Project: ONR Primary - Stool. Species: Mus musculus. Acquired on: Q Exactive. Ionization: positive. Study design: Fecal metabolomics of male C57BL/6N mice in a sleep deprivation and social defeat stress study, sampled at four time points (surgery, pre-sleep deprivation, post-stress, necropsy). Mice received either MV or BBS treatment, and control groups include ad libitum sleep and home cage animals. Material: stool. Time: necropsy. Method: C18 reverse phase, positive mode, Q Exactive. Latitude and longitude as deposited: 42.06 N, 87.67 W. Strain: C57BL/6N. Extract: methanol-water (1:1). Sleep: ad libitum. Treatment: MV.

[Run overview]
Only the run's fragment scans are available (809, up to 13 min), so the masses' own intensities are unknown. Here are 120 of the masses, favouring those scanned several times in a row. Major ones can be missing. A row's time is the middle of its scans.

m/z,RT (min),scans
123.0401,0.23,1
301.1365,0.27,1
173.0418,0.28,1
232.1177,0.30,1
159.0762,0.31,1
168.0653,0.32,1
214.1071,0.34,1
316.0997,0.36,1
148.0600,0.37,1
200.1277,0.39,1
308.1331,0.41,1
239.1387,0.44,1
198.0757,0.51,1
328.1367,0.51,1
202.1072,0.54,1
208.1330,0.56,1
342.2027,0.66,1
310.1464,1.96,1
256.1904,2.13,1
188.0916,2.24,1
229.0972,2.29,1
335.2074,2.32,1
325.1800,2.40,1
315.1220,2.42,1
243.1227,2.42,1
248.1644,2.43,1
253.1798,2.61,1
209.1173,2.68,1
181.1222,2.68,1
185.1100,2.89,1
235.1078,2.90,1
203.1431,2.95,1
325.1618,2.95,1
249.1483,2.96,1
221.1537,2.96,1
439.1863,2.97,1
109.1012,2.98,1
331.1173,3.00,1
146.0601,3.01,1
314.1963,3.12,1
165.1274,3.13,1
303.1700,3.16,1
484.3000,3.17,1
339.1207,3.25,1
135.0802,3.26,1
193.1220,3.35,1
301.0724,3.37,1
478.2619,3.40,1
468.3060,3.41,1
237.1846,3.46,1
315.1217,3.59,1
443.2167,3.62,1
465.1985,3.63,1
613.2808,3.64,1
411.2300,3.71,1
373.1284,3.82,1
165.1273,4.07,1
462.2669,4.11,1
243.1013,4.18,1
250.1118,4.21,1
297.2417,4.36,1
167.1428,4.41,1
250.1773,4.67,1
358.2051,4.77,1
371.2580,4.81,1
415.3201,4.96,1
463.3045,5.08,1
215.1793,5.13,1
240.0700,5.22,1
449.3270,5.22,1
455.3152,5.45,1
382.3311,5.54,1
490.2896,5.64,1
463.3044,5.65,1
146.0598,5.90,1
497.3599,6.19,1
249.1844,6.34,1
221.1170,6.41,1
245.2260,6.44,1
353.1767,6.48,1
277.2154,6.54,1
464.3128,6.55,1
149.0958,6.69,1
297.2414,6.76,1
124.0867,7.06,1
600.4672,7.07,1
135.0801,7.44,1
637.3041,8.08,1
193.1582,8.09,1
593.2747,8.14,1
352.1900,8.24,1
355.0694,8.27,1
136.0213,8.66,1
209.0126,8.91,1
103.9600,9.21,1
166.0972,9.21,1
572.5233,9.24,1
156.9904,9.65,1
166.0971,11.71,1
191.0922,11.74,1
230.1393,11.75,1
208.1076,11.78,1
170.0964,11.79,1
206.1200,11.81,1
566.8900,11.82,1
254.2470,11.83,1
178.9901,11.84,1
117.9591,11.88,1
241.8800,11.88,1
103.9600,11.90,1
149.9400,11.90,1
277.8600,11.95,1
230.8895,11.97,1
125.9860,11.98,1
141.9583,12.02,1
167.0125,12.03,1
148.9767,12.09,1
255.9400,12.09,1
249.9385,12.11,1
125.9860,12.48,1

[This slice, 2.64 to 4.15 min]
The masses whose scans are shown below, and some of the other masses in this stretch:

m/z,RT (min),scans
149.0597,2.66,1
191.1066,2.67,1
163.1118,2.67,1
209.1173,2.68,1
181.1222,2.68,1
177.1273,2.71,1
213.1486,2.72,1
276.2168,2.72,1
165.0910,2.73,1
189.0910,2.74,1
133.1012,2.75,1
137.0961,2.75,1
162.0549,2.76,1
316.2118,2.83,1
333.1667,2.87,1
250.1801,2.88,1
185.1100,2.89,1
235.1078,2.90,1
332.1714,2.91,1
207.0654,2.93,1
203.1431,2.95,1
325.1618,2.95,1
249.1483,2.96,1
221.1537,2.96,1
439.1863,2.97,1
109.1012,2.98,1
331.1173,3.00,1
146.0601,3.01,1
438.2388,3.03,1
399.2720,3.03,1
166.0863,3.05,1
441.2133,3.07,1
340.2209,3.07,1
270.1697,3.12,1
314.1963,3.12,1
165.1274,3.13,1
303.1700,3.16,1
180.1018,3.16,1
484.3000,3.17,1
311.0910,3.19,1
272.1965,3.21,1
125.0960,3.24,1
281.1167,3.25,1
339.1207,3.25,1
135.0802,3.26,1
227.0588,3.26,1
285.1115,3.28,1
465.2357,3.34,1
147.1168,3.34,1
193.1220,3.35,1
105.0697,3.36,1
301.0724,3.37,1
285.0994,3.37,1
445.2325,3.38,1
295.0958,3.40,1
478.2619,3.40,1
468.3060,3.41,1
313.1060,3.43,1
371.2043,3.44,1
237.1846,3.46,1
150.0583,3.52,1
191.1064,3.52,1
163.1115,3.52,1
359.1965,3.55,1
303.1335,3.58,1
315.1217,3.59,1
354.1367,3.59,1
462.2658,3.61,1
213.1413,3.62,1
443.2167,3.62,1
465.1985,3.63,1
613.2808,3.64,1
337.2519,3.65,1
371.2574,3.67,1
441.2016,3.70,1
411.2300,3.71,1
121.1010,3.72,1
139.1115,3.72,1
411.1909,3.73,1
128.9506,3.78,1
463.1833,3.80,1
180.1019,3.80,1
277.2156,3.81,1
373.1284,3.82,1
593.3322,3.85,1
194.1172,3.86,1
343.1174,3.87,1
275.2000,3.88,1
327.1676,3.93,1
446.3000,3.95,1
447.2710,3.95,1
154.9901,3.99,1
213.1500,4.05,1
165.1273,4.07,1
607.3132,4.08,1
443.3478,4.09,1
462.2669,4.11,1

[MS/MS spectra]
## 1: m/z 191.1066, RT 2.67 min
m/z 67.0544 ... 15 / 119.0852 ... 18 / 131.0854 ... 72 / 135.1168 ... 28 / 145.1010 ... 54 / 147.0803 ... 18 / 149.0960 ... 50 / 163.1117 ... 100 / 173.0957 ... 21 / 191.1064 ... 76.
Composition C12H15O2+; not identified further. (p = 1.00).
Fragment ions: 191.1064 precursor | 173.0957 C12H13O+ (loss of H2O) | 163.1117 C11H15O+ (loss of CO) | 149.0960 C10H13O+ (loss of C2H2O) | 147.0803 C10H11O+ (loss of C2H4O) | 145.1010 C11H13+ (loss of CH2O2) | 135.1168 C10H15+ (loss of C2O2) | 131.0854 C10H11+ (loss of C2H4O2) | 119.0852 C9H11+ (loss of C3H4O2) | 67.0544 C5H7+

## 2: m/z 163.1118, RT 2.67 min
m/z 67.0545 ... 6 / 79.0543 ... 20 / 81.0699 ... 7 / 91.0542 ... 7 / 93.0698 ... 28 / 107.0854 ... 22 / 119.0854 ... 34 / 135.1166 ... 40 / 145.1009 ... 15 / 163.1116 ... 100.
Composition C11H15O+; not identified further. (p = 1.00).
Fragment ions: 163.1116 precursor | 145.1009 C11H13+ (loss of H2O) | 135.1166 C10H15+ (loss of CO) | 119.0854 C9H11+ (loss of C2H4O) | 107.0854 C8H11+ (loss of C3H4O) | 93.0698 C7H9+ (loss of C4H6O) | 91.0542 C7H7+ (loss of C4H8O) | 81.0699 C6H9+ (loss of C5H6O) | 79.0543 C6H7+ (loss of C5H8O) | 67.0545 C5H7+ (loss of C6H8O)

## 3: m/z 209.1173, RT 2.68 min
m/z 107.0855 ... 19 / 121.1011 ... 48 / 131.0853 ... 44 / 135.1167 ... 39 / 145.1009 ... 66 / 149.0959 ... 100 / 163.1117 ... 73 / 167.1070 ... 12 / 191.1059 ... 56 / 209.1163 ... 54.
Tentatively 12-hydroxyjasmonic acid, O=C(O)CC1CCC(=O)C1CC=CCCO or a related isomer (C12H18O4, [M+H-H2O]+). (p = 0.62).
Fragment ions: 209.1163 precursor | 191.1059 C12H15O2+ (loss of H2O) | 167.1070 C10H15O2+ (loss of C2H2O) | 163.1117 C11H15O+ (loss of CH2O2) | 149.0959 C10H13O+ (loss of C2H4O2) | 145.1009 C11H13+ (loss of CH2O2 + H2O) | 135.1167 C10H15+ (loss of C2H2O3) | 131.0853 C10H11+ (loss of C2H6O3) | 121.1011 C9H13+ (loss of C3H4O3) | 107.0855 C8H11+
Possible structures for C12H18O4 [M+H-H2O]+ (probability): 12-hydroxyjasmonic acid, O=C(O)CC1CCC(=O)C1CC=CCCO (0.22) | 4'-hydroxyjasmonic acid, CC(O)C=CCC1C(=O)CCC1CC(=O)O (0.06) | not listed (0.72)

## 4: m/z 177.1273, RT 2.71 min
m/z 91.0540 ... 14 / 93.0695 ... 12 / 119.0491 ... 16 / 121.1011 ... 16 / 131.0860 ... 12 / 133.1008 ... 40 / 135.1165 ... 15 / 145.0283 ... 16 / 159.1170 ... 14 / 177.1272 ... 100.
Composition C12H17O+; not identified further. (p = 1.00).
Fragment ions: 177.1272 precursor | 159.1170 C12H15+ (loss of H2O) | 135.1165 C10H15+ (loss of C2H2O) | 133.1008 C10H13+ (loss of C2H4O) | 131.0860 C10H11+ (loss of C2H6O) | 121.1011 C9H13+ (loss of C3H4O) | 119.0491 C8H7O+ (loss of C4H10) | 93.0695 C7H9+ (loss of C5H8O) | 91.0540 C7H7+ (loss of C5H10O)

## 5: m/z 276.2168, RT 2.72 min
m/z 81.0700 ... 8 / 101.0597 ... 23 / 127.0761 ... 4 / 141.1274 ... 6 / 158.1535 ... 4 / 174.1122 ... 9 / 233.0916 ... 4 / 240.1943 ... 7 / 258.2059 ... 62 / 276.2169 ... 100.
Ion C14H30NO4+, likely [M+H]+ of C14H29NO4; structure open. (p = 0.82).
Fragment ions: 276.2169 precursor | 258.2059 C14H28NO3+ (loss of H2O) | 174.1122 C8H16NO3+ | 158.1535 C9H20NO+ | 141.1274 C9H17O+ | 127.0761 C7H11O2+ | 101.0597 C5H9O2+ | 81.0700 C6H9+

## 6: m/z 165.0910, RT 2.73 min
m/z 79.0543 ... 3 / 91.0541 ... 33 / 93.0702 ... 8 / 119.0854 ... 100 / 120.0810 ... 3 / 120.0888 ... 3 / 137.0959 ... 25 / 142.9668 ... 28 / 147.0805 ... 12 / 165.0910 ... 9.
Composition C10H13O2+; not identified further. (p = 1.00).
Fragment ions: 165.0910 precursor | 147.0805 C10H11O+ (loss of H2O) | 137.0959 C9H13O+ (loss of CO) | 119.0854 C9H11+ (loss of CH2O2) | 93.0702 C7H9+ (loss of C3H4O2) | 91.0541 C7H7+ (loss of C3H6O2)

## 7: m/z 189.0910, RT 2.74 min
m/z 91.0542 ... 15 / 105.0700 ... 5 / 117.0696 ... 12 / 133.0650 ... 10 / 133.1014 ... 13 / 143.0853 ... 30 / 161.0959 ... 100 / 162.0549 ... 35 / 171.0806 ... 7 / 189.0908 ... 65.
Composition C12H13O2+; not identified further. (p = 1.00).
Fragment ions: 189.0908 precursor | 171.0806 C12H11O+ (loss of H2O) | 161.0959 C11H13O+ (loss of CO) | 143.0853 C11H11+ (loss of CH2O2) | 133.1014 C10H13+ (loss of C2O2) | 133.0650 C9H9O+ (loss of C3H4O) | 117.0696 C9H9+ (loss of C3H4O2) | 105.0700 C8H9+ (loss of C4H4O2) | 91.0542 C7H7+ (loss of C5H6O2)
Possible structures for C12H14O3 [M+H-H2O]+ (probability): 7-(5-oxocyclopenten-1-yl)hept-5-ynoic acid, O=C(O)CCCC#CCC1=CCCC1=O (0.07) | 9-butylidene-8,10-dioxatricyclo[4.3.1.01,6]dec-4-en-7-one, CCCC=C1OC(=O)C23C=CCCC12O3 (0.03) | not listed (0.90)

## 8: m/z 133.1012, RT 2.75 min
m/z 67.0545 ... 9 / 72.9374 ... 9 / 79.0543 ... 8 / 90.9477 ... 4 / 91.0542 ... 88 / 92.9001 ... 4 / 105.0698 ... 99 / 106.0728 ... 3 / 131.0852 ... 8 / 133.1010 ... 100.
Composition C10H13+; not identified further. (p = 1.00).
Fragment ions: 133.1010 precursor | 105.0698 C8H9+ (loss of C2H4) | 91.0542 C7H7+ (loss of C3H6) | 79.0543 C6H7+ (loss of C4H6) | 67.0545 C5H7+ (loss of C5H6)

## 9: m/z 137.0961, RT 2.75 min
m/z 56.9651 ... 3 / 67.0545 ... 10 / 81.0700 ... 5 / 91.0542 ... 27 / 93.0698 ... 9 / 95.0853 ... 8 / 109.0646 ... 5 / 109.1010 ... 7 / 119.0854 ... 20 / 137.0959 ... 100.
Composition C9H13O+; not identified further. (p = 1.00).
Fragment ions: 137.0959 precursor | 119.0854 C9H11+ (loss of H2O) | 109.1010 C8H13+ (loss of CO) | 109.0646 C7H9O+ (loss of C2H4) | 95.0853 C7H11+ (loss of C2H2O) | 93.0698 C7H9+ (loss of C2H4O) | 91.0542 C7H7+ (loss of C2H6O) | 81.0700 C6H9+ (loss of C3H4O) | 67.0545 C5H7+ (loss of C4H6O)

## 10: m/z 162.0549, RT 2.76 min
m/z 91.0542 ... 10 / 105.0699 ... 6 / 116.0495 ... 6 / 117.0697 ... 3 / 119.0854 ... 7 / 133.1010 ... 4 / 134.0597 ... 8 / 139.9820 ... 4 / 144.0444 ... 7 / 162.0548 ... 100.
Ion C9H8NO2+, likely [M+H]+ of C9H7NO2; structure open. (p = 0.96).
Fragment ions: 162.0548 precursor | 144.0444 C9H6NO+ (loss of H2O) | 134.0597 C8H8NO+ (loss of CO) | 116.0495 C8H6N+ (loss of CH2O2) | 91.0542 C7H7+ (loss of C2HNO2)
Possible structures for C9H7NO2 [M+H]+ (probability): 3-hydroxy-1H-quinolin-2-one, O=c1[nH]c2ccccc2cc1O (0.08) | 2,8-Quinolinediol, O=c1ccc2cccc(O)c2[nH]1 (0.07) | quinoline-2,6-diol, Oc1ccc2nc(O)ccc2c1 (0.06) | 2,4-Quinolinediol, Oc1cc(O)c2ccccc2n1 (0.05) | not listed (0.74)

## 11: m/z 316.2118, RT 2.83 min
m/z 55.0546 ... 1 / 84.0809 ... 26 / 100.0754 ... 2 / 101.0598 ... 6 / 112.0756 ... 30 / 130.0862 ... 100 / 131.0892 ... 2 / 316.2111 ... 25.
Ion C16H30NO5+, likely [M+H]+ of C16H29NO5; structure open. (p = 0.73).
Fragment ions: 316.2111 precursor | 130.0862 C6H12NO2+ | 112.0756 C6H10NO+ | 101.0598 C5H9O2+ | 84.0809 C5H10N+

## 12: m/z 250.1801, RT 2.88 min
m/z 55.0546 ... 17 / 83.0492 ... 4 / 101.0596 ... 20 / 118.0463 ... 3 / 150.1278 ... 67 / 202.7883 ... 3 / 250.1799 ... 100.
Composition C15H24NO2+; not identified further. (p = 1.00).
Fragment ions: 250.1799 precursor | 150.1278 C10H16N+ | 101.0596 C5H9O2+ | 83.0492 C5H7O+ | 55.0546 C4H7+

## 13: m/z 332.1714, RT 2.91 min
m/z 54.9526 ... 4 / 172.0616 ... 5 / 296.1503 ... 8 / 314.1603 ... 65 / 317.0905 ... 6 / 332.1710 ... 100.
Level 4: C16H21N5O3 | [M+H]+.
Fragment ions: 332.1710 precursor | 314.1603 C16H20N5O2+ (loss of H2O) | 296.1503 C16H18N5O+ (loss of 2 H2O) | 172.0616 C8H6N5+

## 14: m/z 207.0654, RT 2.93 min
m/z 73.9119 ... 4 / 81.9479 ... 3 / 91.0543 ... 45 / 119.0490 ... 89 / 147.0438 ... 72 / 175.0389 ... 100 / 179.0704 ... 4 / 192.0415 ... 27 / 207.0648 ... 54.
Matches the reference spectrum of Sinapic acid. Formula C11H12O5, ion [M+H-H2O]+, structure COc1cc(C=CC(=O)O)cc(OC)c1O. Regioisomers cannot be ruled out by MS2. Class: Phenylpropanoids and polyketides / Cinnamic acids and derivatives.
Fragment ions: 207.0648 precursor | 192.0415 C10H8O4+• | 179.0704 C10H11O3+ (loss of CO) | 175.0389 C10H7O3+ (loss of CH4O) | 147.0438 C9H7O2+ coumaroyl acylium | 119.0490 C8H7O+ (loss of C3H4O3) | 91.0543 C7H7+ benzyl/tropylium

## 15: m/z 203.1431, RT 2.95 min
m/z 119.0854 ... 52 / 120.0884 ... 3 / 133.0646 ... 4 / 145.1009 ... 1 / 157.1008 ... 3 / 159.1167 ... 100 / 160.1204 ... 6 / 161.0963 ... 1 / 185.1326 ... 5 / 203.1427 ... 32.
Composition C14H19O+; not identified further. (p = 0.99).
Fragment ions: 203.1427 precursor | 185.1326 C14H17+ (loss of H2O) | 159.1167 C12H15+ (loss of C2H4O) | 119.0854 C9H11+ (loss of C5H8O)

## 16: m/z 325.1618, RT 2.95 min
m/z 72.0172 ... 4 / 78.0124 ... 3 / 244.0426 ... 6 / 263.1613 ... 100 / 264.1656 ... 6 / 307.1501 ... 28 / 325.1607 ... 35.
Ion C15H26NaO6+, likely [M+Na]+ of C15H26O6; structure open. (p = 0.99).
Fragment ions: 325.1607 precursor | 307.1501 C15H24NaO5+ (loss of H2O) | 263.1613 C14H24NaO3+ (loss of CH2O3)

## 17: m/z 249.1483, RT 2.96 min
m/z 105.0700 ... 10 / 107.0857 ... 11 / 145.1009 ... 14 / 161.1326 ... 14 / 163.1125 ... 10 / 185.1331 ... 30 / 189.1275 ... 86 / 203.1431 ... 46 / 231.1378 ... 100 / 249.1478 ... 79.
Composition C15H21O3+; not identified further. (p = 1.00).
Fragment ions: 249.1478 precursor | 231.1378 C15H19O2+ (loss of H2O) | 203.1431 C14H19O+ (loss of CH2O2) | 189.1275 C13H17O+ (loss of C2H4O2) | 185.1331 C14H17+ (loss of CH2O2 + H2O) | 163.1125 C11H15O+ (loss of C4H6O2) | 161.1326 C12H17+ (loss of C3H4O3) | 145.1009 C11H13+ | 107.0857 C8H11+ | 105.0700 C8H9+

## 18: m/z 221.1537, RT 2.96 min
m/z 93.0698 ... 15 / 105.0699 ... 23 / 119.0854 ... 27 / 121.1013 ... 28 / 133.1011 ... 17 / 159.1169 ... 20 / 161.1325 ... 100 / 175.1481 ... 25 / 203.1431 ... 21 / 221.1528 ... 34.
Ion C14H21O2+, likely [M+H]+ of C14H20O2; structure open. (p = 0.83).
Fragment ions: 221.1528 precursor | 203.1431 C14H19O+ (loss of H2O) | 175.1481 C13H19+ (loss of CH2O2) | 161.1325 C12H17+ (loss of C2H4O2) | 159.1169 C12H15+ (loss of C2H6O2) | 133.1011 C10H13+ (loss of C4H8O2) | 121.1013 C9H13+ | 119.0854 C9H11+ | 105.0699 C8H9+ | 93.0698 C7H9+

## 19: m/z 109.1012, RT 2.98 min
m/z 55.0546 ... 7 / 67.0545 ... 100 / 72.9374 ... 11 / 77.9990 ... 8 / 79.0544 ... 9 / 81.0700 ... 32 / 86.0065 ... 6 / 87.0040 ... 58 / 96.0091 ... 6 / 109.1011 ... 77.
Composition C8H13+; not identified further. (p = 1.00).
Fragment ions: 109.1011 precursor | 81.0700 C6H9+ (loss of C2H4) | 79.0544 C6H7+ (loss of C2H6) | 67.0545 C5H7+ (loss of C3H6) | 55.0546 C4H7+ (loss of C4H6)

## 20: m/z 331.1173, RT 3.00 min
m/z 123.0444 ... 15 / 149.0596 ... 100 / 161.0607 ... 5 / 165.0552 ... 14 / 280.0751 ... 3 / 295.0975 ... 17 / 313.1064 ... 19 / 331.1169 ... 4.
Ion C18H19O6+, likely [M+H]+ of C18H18O6; structure open. (p = 0.99). Class: Furanoid lignans.
Fragment ions: 331.1169 precursor | 313.1064 C18H17O5+ (loss of H2O) | 165.0552 C9H9O3+ | 149.0596 C9H9O2+ | 123.0444 C7H7O2+
Possible structures for C18H18O6 [M+H]+ (probability): 3,4-bis[(3,4-dihydroxyphenyl)methyl]oxolan-2-one, O=C1OCC(Cc2ccc(O)c(O)c2)C1Cc1ccc(O)c(O)c1 (0.13) | O=C1OCC(Cc2cc(O)cc(O)c2)C1Cc1cc(O)cc(O)c1 (in silico) (0.06) | not listed (0.81)

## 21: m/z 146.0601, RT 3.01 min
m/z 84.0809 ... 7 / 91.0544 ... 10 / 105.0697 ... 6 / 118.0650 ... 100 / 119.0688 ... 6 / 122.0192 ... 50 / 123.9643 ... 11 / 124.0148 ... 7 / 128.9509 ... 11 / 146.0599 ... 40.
Composition C9H8NO+; not identified further. (p = 1.00). Class: Indoles and derivatives.
Fragment ions: 146.0599 precursor | 118.0650 C8H8N+ (loss of CO) | 91.0544 C7H7+ (loss of C2HNO)

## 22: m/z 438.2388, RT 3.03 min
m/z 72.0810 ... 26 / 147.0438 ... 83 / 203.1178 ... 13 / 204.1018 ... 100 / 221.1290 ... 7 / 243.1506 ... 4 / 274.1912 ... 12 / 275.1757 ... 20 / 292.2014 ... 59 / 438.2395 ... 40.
[M+H]+ of C25H31N3O4. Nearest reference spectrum Dicoumaroyl Spermidine, O=C(C=Cc1ccc(O)cc1)NCCCCNCCCNC(=O)C=Cc1ccc(O)cc1; the fit is partial, so an isomer is as likely. Class: Benzenoids > Benzene and substituted derivatives.
Fragment ions: 438.2395 precursor | 292.2014 C16H26N3O2+ | 275.1757 C16H23N2O2+ | 274.1912 C16H24N3O+ | 221.1290 C12H17N2O2+ | 204.1018 C12H14NO2+ | 203.1178 C12H15N2O+ | 147.0438 C9H7O2+ | 72.0810 C4H10N+

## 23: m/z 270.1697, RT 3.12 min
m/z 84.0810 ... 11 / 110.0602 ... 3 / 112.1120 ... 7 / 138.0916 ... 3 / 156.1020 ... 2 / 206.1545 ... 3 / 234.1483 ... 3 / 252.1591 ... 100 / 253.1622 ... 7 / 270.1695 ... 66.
Composition C14H24NO4+; not identified further. (p = 1.00).
Fragment ions: 270.1695 precursor | 252.1591 C14H22NO3+ (loss of H2O) | 112.1120 C7H14N+ | 84.0810 C5H10N+
Possible structures for C14H23NO4 [M+H]+ (probability): O=C(O)CCCCCCCC(=O)C=CC=NCCO (0.14) | CCCCCCCC(O)=C1C(=O)C(CCO)N=C1O (in silico) (0.03) | not listed (0.83)

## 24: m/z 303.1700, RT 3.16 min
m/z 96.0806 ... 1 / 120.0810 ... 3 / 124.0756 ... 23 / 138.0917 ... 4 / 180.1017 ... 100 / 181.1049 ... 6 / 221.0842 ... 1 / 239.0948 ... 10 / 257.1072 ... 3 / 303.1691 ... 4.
Tentative composition C17H23N2O3+. (p = 0.53).
Fragment ions: 303.1691 precursor | 239.0948 C15H13NO2+• | 180.1017 C10H14NO2+ | 124.0756 C7H10NO+

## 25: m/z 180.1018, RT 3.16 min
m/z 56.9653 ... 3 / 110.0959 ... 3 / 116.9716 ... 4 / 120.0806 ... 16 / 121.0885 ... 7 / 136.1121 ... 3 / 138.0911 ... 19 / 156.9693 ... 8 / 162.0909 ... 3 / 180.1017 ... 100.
Composition C10H14NO2+; not identified further. (p = 0.99).
Fragment ions: 180.1017 precursor | 162.0909 C10H12NO+ (loss of H2O) | 138.0911 C8H12NO+ (loss of C2H2O) | 136.1121 C9H14N+ (loss of CO2) | 121.0885 C8H11N+• | 120.0806 C8H10N+ (loss of C2H4O2) | 110.0959 C7H12N+ (loss of C3H2O2)

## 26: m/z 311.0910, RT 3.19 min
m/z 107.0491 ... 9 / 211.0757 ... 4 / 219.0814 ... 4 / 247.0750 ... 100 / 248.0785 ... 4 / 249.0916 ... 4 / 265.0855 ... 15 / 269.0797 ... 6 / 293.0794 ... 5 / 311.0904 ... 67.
Ion C18H15O5+, likely [M+H]+ of C18H14O5; structure open. (p = 0.95).
Fragment ions: 311.0904 precursor | 293.0794 C18H13O4+ (loss of H2O) | 269.0797 C16H13O4+ (loss of C2H2O) | 265.0855 C17H13O3+ (loss of CH2O2) | 249.0916 C17H13O2+ (loss of CH2O3) | 247.0750 C17H11O2+ (loss of CH2O2 + H2O) | 211.0757 C14H11O2+ | 107.0491 C7H7O+

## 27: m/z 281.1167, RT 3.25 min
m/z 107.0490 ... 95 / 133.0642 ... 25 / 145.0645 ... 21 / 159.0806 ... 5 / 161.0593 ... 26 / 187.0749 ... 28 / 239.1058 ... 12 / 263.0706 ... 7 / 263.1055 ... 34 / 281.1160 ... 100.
Composition C18H17O3+; not identified further. (p = 1.00).
Fragment ions: 281.1160 precursor | 263.1055 C18H15O2+ (loss of H2O) | 239.1058 C16H15O2+ (loss of C2H2O) | 187.0749 C12H11O2+ (loss of C6H6O) | 161.0593 C10H9O2+ | 159.0806 C11H11O+ | 145.0645 C10H9O+ | 133.0642 C9H9O+ | 107.0490 C7H7O+

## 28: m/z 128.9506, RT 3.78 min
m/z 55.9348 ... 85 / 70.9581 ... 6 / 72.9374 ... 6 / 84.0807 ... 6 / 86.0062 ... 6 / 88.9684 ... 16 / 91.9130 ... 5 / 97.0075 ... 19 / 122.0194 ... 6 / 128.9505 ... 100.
Likely inorganic or metal-containing ion. (p = 0.80)

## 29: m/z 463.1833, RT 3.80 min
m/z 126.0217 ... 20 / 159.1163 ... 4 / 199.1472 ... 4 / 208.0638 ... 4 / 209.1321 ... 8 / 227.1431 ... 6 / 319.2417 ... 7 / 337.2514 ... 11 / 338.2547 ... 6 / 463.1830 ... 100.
[M+Na]+ of C24H28N2O6, probably Diferuloyl putrescine, COc1cc(C=CC(=O)NCCCCNC(=O)C=Cc2ccc(O)c(OC)c2)ccc1O. (p = 0.83). Class: Cinnamic acids and derivatives. This ion alone may not settle the call.
Fragment ions: 463.1830 precursor | 227.1431 C16H19O+ | 209.1321 C16H17+ | 208.0638 C13H8N2O+• | 199.1472 C15H19+ | 159.1163 C12H15+

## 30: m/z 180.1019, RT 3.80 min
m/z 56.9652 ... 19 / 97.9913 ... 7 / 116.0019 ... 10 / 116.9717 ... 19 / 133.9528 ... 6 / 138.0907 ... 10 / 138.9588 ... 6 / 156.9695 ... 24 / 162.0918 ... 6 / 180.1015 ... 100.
Tentative composition C10H14NO2+. A better scan would help confirm this.

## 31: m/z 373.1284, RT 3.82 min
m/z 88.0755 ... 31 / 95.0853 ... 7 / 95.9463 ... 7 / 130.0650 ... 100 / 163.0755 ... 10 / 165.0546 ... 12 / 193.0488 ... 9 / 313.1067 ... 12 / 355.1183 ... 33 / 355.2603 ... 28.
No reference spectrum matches. Candidate ion formulas, none certain: C21H17N4O3+ 0.57. Under C21H17N4O3+: fragments: 355.1183 C21H15N4O2+, 313.1067 C19H13N4O+, 165.0546 C9H9O3+, 163.0755 C10H11O2+, 130.0650 C9H8N+. Precursor loses H2O to 355.1183, C2H4O2 to 313.1067.

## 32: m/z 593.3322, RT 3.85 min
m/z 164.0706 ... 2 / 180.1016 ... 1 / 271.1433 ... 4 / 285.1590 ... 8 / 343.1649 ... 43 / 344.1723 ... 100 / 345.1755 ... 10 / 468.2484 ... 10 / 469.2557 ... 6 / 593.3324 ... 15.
Ion C33H45N4O6+, likely [M+H]+ of C33H44N4O6; structure open. (p = 0.74). Class: Tetrapyrroles and derivatives.
Fragment ions: 593.3324 precursor | 468.2484 C26H34N3O5+ | 344.1723 C19H24N2O4+• | 343.1649 C19H23N2O4+ | 285.1590 C17H21N2O2+
Possible structures for C33H44N4O6 [M+H]+ (probability): CCC1=C(C)C(Cc2[nH]c(C=C3N=C(CC4NC(=O)C(C)C4CC)C(C)=C3CCC(=O)O)c(CCC(=O)O)c2C)NC1=O (in silico) (0.16) | not listed (0.84)

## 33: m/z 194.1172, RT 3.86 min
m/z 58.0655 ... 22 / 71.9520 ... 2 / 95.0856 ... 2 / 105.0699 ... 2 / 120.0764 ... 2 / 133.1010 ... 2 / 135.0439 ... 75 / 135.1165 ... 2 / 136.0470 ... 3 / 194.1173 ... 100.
Tentatively (4-carboxyphenyl)methyl-trimethylazanium, C[N+](C)(C)Cc1ccc(C(=O)O)cc1 or a related isomer (C11H16NO2, [M]+). (p = 0.52).
Fragment ions: 194.1173 precursor | 135.0439 C8H7O2+ (loss of C3H9N) | 58.0655 C3H8N+
Possible structures for C11H16NO2 [M]+ (probability): (4-carboxyphenyl)methyl-trimethylazanium, C[N+](C)(C)Cc1ccc(C(=O)O)cc1 (0.49) | (3-carboxyphenyl)methyl-trimethylazanium, C[N+](C)(C)Cc1cccc(C(=O)O)c1 (0.06) | not listed (0.45)

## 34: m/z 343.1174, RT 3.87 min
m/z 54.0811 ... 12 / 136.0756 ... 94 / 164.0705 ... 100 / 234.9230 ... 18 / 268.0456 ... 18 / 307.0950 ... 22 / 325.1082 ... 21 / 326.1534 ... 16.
Tentative composition C19H19O6+. A better scan would help confirm this.

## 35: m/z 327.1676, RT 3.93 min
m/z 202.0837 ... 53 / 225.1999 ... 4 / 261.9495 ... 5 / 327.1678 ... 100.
Ion C17H24N2NaO3+, likely [M+Na]+ of C17H24N2O3; structure open. (p = 0.77).
Fragment ions: 327.1678 precursor | 202.0837 C10H13NNaO2+

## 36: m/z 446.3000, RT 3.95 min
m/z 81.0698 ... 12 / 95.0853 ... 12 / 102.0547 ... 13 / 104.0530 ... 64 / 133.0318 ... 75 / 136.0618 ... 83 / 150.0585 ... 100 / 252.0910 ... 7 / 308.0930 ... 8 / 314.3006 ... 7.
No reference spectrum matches. No formula scored well. Small ions: 136.0618 C5H6N5+, 102.0547 C4H8NO2+, 95.0853 C7H11+, 81.0698 C6H9+. Possible markers: 136.0618 (protonated adenine).

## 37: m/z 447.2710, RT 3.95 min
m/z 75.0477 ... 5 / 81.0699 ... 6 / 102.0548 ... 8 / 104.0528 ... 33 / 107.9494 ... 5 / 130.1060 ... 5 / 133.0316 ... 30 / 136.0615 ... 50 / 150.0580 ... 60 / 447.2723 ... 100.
Tentative composition C24H40NaO6+. A better scan would help confirm this. Much of the strong signal is not assigned to this ion.

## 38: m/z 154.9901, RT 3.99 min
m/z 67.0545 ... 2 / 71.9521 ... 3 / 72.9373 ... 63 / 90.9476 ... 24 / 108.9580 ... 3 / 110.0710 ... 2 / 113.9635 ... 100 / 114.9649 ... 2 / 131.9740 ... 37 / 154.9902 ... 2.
Likely inorganic or metal-containing ion. (p = 0.80)

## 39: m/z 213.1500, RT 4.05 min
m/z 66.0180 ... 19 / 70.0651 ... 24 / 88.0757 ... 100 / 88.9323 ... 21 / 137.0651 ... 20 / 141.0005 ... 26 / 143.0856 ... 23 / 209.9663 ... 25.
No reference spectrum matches. No formula scored well. Small ions: 143.0856 C11H11+.

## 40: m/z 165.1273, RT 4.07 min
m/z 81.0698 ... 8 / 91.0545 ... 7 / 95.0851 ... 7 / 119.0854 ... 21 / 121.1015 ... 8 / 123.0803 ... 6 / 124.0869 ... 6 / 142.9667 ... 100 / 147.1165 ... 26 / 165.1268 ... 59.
Composition C11H17O+; not identified further.

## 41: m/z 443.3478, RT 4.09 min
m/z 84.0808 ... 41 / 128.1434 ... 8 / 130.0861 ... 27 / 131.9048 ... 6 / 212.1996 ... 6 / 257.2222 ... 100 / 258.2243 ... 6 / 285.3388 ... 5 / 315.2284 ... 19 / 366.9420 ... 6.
Tentative composition C24H47N2O5+. A better scan would help confirm this. (p = 0.79).
Fragment ions: 315.2284 C16H31N2O4+ | 257.2222 C14H29N2O2+ | 130.0861 C6H12NO2+ | 128.1434 C8H18N+ | 84.0808 C5H10N+

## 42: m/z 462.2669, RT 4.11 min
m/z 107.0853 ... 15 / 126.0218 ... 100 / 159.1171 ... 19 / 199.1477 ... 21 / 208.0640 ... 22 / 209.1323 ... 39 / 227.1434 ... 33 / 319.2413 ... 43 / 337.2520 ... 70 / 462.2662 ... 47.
Tentative composition C26H40NO4S+. (p = 0.64).
Fragment ions: 462.2662 precursor | 337.2520 C24H33O+ | 319.2413 C24H31+ | 227.1434 C16H19O+ | 209.1323 C16H17+ | 208.0640 C7H14NO4S+ | 199.1477 C15H19+ | 159.1171 C12H15+ | 126.0218 C2H8NO3S+ | 107.0853 C8H11+

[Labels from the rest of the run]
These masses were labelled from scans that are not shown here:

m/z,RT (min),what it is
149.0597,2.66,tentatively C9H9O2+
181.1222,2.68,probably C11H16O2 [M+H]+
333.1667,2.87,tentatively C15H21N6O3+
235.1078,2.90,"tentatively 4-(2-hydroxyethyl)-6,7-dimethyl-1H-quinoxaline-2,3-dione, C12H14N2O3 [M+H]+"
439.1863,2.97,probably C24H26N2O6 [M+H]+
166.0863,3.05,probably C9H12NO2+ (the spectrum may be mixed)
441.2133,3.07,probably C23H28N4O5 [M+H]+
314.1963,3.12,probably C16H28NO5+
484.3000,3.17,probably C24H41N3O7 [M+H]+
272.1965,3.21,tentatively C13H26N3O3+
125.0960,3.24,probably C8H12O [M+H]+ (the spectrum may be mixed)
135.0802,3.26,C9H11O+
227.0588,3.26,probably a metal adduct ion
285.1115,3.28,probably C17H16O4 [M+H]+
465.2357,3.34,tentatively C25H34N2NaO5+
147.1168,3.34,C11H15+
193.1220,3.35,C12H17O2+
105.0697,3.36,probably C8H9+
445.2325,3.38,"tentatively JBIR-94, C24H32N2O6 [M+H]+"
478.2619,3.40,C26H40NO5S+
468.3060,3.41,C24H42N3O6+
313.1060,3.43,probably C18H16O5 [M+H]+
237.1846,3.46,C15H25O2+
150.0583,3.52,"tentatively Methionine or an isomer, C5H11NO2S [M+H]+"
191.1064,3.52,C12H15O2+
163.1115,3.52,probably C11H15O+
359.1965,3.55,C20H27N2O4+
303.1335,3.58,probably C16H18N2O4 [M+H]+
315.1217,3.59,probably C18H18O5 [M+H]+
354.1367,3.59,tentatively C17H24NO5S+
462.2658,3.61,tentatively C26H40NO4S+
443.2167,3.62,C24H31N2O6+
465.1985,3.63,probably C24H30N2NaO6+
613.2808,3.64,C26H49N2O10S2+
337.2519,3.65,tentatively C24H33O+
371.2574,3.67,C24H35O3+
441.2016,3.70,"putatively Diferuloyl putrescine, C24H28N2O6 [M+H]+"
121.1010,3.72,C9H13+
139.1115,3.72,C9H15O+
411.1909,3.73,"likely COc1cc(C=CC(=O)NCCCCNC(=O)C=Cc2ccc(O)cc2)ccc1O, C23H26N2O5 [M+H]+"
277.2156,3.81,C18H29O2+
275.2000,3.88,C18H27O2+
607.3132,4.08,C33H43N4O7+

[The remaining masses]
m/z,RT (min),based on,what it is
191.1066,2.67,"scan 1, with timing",probably [M+H-2H2O]+ of the molecule that gives 209.1173 (tentatively 12-hydroxyjasmonic acid or an isomer)
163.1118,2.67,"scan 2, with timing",probably [M+H-H2O]+ of the molecule that gives 181.1222 (C11H16O2)
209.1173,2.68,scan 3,"tentatively 12-hydroxyjasmonic acid or an isomer, C12H18O4 [M+H-H2O]+"
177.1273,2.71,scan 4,C12H17O+
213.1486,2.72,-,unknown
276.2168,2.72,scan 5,probably C14H29NO4 [M+H]+
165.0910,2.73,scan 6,C10H13O2+
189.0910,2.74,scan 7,C12H13O2+
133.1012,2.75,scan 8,C10H13+
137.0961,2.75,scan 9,C9H13O+
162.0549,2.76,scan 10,probably C9H7NO2 [M+H]+
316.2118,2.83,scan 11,probably C16H29NO5 [M+H]+
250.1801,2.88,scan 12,C15H24NO2+
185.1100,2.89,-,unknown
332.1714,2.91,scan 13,probably C16H21N5O3 [M+H]+
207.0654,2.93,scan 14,"putatively Sinapic acid, C11H12O5 [M+H-H2O]+"
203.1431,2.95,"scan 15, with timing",probably [M+H-H2O]+ of the molecule that gives 221.1537 (C14H20O2)
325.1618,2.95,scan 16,probably C15H26O6 [M+Na]+
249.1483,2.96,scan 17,C15H21O3+
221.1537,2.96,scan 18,probably C14H20O2 [M+H]+
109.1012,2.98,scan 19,C8H13+
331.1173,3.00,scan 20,probably C18H18O6 [M+H]+
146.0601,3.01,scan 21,C9H8NO+
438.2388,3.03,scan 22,"tentatively Dicoumaroyl Spermidine or an isomer, C25H31N3O4 [M+H]+"
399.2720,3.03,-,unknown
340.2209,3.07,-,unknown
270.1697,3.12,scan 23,C14H24NO4+
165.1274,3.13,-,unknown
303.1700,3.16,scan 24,tentatively C17H23N2O3+
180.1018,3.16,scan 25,C10H14NO2+
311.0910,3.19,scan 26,probably C18H14O5 [M+H]+
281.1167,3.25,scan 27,C18H17O3+
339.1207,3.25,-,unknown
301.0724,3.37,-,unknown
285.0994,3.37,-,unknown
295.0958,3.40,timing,probably [M+H-H2O]+ of the molecule that gives 313.1060 (C18H16O5)
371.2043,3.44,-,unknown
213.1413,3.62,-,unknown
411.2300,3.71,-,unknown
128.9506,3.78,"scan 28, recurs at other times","probably an inorganic or metal-containing ion (perhaps background, or a peak's tail)"
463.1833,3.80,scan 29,"likely Diferuloyl putrescine, C24H28N2O6 [M+Na]+"
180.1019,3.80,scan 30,tentatively C10H14NO2+
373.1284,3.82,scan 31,unknown
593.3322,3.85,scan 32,probably C33H44N4O6 [M+H]+
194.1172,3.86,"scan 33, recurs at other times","tentatively (4-carboxyphenyl)methyl-trimethylazanium or an isomer, C11H16NO2 [M]+, usually a lab contaminant (perhaps background, or a peak's tail)"
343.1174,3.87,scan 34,tentatively C19H19O6+
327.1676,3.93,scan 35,probably C17H24N2O3 [M+Na]+
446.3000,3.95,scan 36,unknown
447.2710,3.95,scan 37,tentatively C24H40NaO6+ (the spectrum may be mixed)
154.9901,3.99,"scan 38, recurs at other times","probably an inorganic or metal-containing ion (perhaps background, or a peak's tail)"
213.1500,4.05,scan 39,unknown
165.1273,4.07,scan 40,probably C11H17O+
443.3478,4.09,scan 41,tentatively C24H47N2O5+
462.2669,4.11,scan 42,tentatively C26H40NO4S+

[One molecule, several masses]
- At 2.68 min, 2 masses probably come from one molecule, tentatively 12-hydroxyjasmonic acid or an isomer (C12H18O4): 209.1173 [M+H-H2O]+ and 191.1066 [M+H-2H2O]+.
- At 2.68 min, 2 masses probably come from one molecule, C11H16O2: 181.1222 [M+H]+ and 163.1118 [M+H-H2O]+.
- At 2.96 min, 2 masses probably come from one molecule, C14H20O2: 221.1537 [M+H]+ and 203.1431 [M+H-H2O]+.
- At 3.43 min, 2 masses probably come from one molecule, C18H16O5: 313.1060 [M+H]+ and 295.0958 [M+H-H2O]+.